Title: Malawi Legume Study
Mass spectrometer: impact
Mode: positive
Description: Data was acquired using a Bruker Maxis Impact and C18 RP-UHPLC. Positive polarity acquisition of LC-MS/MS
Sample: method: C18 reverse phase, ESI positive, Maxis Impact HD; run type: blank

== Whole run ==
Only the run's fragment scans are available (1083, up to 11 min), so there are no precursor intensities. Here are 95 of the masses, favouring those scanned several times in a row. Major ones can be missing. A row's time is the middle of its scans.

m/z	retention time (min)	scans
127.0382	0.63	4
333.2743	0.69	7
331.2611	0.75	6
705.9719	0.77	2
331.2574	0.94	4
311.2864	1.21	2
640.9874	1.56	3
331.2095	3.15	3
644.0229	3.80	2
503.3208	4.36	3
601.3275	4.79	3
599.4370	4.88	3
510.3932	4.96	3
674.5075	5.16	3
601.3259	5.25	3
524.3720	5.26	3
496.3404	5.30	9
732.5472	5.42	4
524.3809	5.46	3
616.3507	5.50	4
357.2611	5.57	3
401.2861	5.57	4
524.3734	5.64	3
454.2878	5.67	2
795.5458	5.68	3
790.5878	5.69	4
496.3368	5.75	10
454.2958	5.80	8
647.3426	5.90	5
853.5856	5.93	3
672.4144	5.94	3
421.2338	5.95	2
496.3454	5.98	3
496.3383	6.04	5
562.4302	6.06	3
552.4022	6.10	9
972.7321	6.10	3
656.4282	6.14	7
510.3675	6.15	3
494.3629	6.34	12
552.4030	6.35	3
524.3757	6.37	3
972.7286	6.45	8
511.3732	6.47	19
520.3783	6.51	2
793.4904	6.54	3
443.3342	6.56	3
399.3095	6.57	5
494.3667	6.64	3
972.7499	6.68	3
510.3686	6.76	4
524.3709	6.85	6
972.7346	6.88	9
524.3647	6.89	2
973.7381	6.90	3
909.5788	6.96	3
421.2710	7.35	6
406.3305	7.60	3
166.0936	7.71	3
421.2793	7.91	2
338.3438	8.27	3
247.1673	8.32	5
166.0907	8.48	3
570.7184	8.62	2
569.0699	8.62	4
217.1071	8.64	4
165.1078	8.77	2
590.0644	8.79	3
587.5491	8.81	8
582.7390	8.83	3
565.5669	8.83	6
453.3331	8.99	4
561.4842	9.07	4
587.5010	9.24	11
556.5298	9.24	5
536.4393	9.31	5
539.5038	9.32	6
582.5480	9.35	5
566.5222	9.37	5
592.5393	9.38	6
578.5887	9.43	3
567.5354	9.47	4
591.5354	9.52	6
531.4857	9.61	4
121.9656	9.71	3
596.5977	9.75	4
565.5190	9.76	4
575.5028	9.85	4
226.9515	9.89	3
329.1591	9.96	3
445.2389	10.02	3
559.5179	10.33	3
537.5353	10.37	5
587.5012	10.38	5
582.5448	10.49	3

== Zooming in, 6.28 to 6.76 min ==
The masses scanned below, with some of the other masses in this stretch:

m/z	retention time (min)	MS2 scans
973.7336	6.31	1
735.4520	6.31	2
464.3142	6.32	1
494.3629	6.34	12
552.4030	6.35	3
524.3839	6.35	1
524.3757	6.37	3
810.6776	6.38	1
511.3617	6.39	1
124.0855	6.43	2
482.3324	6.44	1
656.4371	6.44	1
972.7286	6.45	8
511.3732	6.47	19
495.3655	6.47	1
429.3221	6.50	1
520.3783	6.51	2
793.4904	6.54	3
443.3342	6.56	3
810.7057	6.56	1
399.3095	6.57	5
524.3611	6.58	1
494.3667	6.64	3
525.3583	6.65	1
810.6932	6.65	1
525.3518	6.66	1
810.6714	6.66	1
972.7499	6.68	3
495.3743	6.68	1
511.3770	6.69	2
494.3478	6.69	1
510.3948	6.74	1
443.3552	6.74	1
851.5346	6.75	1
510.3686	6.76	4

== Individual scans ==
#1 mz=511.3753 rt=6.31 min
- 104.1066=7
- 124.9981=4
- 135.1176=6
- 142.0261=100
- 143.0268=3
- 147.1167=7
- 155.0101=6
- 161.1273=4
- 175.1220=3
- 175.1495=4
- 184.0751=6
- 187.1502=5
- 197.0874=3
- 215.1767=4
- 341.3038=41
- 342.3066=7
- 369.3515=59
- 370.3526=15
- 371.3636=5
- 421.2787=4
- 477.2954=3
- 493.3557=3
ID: By mass alone: 147.1167 C11H15+, 135.1176 C10H15+, 104.1066 C5H14NO+.

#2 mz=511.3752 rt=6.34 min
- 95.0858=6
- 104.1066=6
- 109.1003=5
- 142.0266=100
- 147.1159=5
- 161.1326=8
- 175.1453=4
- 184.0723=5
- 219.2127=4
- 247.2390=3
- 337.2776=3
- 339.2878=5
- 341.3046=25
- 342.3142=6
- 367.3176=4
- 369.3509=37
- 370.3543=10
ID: By mass alone: 161.1326 C12H17+, 104.1066 C5H14NO+, 95.0858 C7H11+.

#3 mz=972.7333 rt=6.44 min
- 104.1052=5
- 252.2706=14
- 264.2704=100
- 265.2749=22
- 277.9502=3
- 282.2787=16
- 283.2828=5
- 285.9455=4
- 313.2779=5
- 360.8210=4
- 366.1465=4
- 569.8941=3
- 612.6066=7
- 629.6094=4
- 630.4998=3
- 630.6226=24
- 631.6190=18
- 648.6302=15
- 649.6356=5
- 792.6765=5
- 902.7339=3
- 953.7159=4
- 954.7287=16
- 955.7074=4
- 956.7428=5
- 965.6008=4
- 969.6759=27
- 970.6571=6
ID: C54H102NO13+; most likely C54H101NO13 as [M+H]+. No structure assigned. Confidence 0.98.
Peak assignments: 252.2706 C17H34N+; 264.2704 C18H34N+; 282.2787 C18H36NO+; 612.6066 C42H78NO+; 630.6226 C42H80NO2+; 648.6302 C42H82NO3+; 792.6765 C48H90NO7+; 954.7287 C54H100NO12+ loss of H2O

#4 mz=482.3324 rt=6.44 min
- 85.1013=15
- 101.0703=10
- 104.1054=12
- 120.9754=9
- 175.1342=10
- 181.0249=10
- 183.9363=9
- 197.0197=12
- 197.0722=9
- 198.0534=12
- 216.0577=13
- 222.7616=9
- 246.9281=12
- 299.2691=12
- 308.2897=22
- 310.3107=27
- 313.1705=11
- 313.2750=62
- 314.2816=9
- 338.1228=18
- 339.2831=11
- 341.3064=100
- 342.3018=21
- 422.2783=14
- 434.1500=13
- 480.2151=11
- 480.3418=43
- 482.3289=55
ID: By mass alone: 101.0703 C4H9N2O+, 85.1013 C6H13+.

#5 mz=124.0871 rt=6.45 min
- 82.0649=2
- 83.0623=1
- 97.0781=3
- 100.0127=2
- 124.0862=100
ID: Ion formula C6H10N3+; adduct and structure open.

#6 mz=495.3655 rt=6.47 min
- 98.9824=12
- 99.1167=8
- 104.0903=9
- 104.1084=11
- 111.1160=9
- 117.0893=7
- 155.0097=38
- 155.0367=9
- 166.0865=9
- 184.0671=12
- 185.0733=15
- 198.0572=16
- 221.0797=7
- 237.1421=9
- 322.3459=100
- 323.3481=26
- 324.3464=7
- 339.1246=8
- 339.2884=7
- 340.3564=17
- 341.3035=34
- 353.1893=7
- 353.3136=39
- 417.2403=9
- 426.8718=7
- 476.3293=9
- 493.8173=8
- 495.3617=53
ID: By mass alone: 111.1160 C8H15+, 99.1167 C7H15+.

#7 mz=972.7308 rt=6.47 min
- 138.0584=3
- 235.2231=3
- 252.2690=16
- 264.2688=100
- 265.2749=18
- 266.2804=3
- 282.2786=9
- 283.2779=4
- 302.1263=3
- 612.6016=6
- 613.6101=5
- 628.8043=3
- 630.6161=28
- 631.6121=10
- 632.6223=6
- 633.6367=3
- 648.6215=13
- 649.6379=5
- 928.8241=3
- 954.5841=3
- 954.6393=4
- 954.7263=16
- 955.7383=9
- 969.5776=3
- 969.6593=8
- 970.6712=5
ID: Lipid Hex2Cer 42:2;O2 (C54H101NO13, [M+H]+); chains and positions are not fixed. Confidence 0.91.
Peak assignments: 252.2690 C17H34N+; 264.2688 C18H34N+; 282.2786 C18H36NO+; 613.6101 C39H81O4+; 630.6161 C42H80NO2+; 954.7263 C54H100NO12+ loss of H2O

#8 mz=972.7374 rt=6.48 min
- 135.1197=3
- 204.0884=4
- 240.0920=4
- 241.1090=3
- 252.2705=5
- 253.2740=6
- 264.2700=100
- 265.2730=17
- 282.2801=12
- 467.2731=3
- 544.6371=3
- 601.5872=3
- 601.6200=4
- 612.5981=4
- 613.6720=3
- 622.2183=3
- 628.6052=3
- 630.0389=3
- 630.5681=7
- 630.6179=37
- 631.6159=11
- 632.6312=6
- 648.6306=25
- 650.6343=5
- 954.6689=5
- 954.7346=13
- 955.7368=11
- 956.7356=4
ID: Lipid Hex2Cer 42:2;O2 (C54H101NO13, [M+H]+); chains and positions are not fixed. Confidence 0.90.
Peak assignments: 252.2705 C17H34N+; 264.2700 C18H34N+; 282.2801 C18H36NO+; 630.5681 C37H76NO6+; 630.6179 C42H80NO2+; 632.6312 C42H82NO2+; 648.6306 C42H82NO3+

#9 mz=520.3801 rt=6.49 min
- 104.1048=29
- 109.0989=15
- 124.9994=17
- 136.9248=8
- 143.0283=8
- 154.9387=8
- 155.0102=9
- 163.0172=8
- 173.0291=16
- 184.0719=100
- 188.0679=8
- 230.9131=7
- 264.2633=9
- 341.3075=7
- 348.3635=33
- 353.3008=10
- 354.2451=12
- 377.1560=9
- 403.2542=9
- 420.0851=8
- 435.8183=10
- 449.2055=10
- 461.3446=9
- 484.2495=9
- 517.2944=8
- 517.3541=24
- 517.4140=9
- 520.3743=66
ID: Tentative composition C27H55NO6P+. A better scan would help confirm this. Confidence 0.76.
Peak assignments: 124.9994 C2H6O4P+; 155.0102 C3H8O5P+; 184.0719 C5H15NO4P+; 188.0679 C4H15NO5P+; 348.3635 C24H46N+; 520.3743 precursor

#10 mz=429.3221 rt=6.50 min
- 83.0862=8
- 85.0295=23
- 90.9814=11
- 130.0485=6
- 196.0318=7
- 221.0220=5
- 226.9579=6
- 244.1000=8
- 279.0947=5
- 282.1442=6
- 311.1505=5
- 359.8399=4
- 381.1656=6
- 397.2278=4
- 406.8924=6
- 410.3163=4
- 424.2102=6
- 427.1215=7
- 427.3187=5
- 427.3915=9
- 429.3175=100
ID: By mass alone: 85.0295 C4H5O2+, 83.0862 C6H11+.

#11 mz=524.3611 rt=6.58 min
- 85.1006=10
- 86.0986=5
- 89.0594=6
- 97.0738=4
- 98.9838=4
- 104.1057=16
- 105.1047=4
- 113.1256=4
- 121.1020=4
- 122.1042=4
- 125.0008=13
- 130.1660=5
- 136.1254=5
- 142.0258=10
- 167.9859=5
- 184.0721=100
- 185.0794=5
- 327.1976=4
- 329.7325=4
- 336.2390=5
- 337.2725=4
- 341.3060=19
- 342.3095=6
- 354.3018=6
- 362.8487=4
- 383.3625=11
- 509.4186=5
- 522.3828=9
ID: By mass alone: 104.1057 C5H14NO+, 89.0594 C4H9O2+, 85.1006 C6H13+. Often a marker: 104.1057 (choline); isomers are possible.

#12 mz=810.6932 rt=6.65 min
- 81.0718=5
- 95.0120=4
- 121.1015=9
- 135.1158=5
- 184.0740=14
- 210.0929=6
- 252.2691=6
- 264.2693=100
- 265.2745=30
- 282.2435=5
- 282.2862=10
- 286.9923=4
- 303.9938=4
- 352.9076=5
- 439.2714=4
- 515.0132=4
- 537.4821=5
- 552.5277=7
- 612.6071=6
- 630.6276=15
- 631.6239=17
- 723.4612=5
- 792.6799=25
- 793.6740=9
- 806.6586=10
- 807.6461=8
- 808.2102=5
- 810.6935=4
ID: Mass differences fit H2O to 792.6799, C6H12O6 to 630.6276. By mass alone: 121.1015 C9H13+.

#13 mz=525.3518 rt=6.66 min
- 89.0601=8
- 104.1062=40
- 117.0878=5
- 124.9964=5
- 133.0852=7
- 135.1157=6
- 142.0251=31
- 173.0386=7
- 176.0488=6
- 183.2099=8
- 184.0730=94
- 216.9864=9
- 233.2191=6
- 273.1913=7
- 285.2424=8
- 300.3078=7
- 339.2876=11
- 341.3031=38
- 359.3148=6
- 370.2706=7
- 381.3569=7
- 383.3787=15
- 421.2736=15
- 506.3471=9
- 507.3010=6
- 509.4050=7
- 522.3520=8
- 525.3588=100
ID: By mass alone: 104.1062 C5H14NO+, 89.0601 C4H9O2+. Often a marker: 104.1062 (choline); isomers are possible.

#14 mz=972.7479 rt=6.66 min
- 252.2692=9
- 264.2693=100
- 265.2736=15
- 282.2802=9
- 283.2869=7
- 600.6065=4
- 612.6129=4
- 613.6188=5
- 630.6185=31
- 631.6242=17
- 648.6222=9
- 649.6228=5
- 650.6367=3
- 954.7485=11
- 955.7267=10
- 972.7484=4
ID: Tentative composition C58H102NO10+. Confidence 0.62.
Peak assignments: 252.2692 C17H34N+; 264.2693 C18H34N+; 282.2802 C18H36NO+; 630.6185 C42H80NO2+; 955.7267 C58H99O10+ loss of NH3; 972.7484 precursor

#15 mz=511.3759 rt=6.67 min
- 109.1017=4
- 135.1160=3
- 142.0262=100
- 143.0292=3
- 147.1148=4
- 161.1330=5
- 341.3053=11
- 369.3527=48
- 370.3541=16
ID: Ranked ion formulas (unconfirmed): C31H52NaO4+, score 0.08.

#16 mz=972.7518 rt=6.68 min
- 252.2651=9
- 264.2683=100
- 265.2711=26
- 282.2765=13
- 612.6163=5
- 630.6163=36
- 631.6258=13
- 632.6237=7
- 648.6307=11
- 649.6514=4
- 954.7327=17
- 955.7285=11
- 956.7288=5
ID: Tentative composition C58H102NO10+. A better scan would help confirm this. Confidence 0.69.
Peak assignments: 264.2683 C18H34N+; 630.6163 C42H80NO2+; 648.6307 C42H82NO3+; 649.6514 C43H85O3+; 954.7327 C58H100NO9+ loss of H2O; 955.7285 C58H99O10+ loss of NH3

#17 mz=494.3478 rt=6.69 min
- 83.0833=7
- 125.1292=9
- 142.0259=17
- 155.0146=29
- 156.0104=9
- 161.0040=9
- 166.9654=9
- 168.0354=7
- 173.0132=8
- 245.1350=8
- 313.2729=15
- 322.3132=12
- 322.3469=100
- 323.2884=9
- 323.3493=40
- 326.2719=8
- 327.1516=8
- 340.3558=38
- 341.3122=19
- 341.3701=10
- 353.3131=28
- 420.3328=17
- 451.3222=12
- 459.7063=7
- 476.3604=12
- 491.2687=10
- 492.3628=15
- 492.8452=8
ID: Tentative composition C28H48NO6+. This spectrum alone may not be enough to confirm it.

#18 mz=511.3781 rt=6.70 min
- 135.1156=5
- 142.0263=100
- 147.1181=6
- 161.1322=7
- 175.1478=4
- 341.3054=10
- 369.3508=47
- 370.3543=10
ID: By mass alone: 161.1322 C12H17+, 147.1181 C11H15+.

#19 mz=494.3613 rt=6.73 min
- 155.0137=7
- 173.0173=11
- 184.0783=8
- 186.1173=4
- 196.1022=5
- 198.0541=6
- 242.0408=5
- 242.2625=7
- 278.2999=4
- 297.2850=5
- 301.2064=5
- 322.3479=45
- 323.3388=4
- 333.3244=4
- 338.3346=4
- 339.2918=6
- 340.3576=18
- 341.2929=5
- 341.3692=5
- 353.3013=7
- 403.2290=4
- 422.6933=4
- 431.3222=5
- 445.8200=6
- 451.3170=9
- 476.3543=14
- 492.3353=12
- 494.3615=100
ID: Tentative composition C25H53NO6P+.

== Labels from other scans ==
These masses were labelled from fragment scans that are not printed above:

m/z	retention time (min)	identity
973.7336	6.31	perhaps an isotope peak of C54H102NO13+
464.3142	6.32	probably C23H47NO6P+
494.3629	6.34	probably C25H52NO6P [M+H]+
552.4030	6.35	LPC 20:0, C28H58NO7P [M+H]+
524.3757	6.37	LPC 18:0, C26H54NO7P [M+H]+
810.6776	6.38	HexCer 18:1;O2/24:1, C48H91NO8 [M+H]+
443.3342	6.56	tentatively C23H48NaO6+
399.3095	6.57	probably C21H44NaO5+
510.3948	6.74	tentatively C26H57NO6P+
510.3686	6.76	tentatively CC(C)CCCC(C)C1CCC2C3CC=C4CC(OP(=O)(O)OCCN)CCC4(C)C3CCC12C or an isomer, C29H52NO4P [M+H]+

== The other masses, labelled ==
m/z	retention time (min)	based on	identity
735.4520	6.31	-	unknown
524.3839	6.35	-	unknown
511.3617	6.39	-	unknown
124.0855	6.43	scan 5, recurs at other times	probably C6H10N3+ (perhaps background, or a peak's tail)
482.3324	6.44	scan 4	unknown
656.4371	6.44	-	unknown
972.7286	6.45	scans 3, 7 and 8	Hex2Cer 42:2;O2, C54H101NO13 [M+H]+
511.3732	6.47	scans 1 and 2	unknown
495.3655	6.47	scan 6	unknown
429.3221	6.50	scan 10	unknown
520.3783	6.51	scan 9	tentatively C27H55NO6P+
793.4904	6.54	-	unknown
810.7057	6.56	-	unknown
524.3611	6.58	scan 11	unknown
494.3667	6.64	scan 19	tentatively C25H53NO6P+
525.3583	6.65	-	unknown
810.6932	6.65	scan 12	unknown
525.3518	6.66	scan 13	unknown
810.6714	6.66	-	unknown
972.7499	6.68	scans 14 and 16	tentatively C58H102NO10+
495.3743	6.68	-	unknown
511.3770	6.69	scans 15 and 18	unknown
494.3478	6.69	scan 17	tentatively C28H48NO6+
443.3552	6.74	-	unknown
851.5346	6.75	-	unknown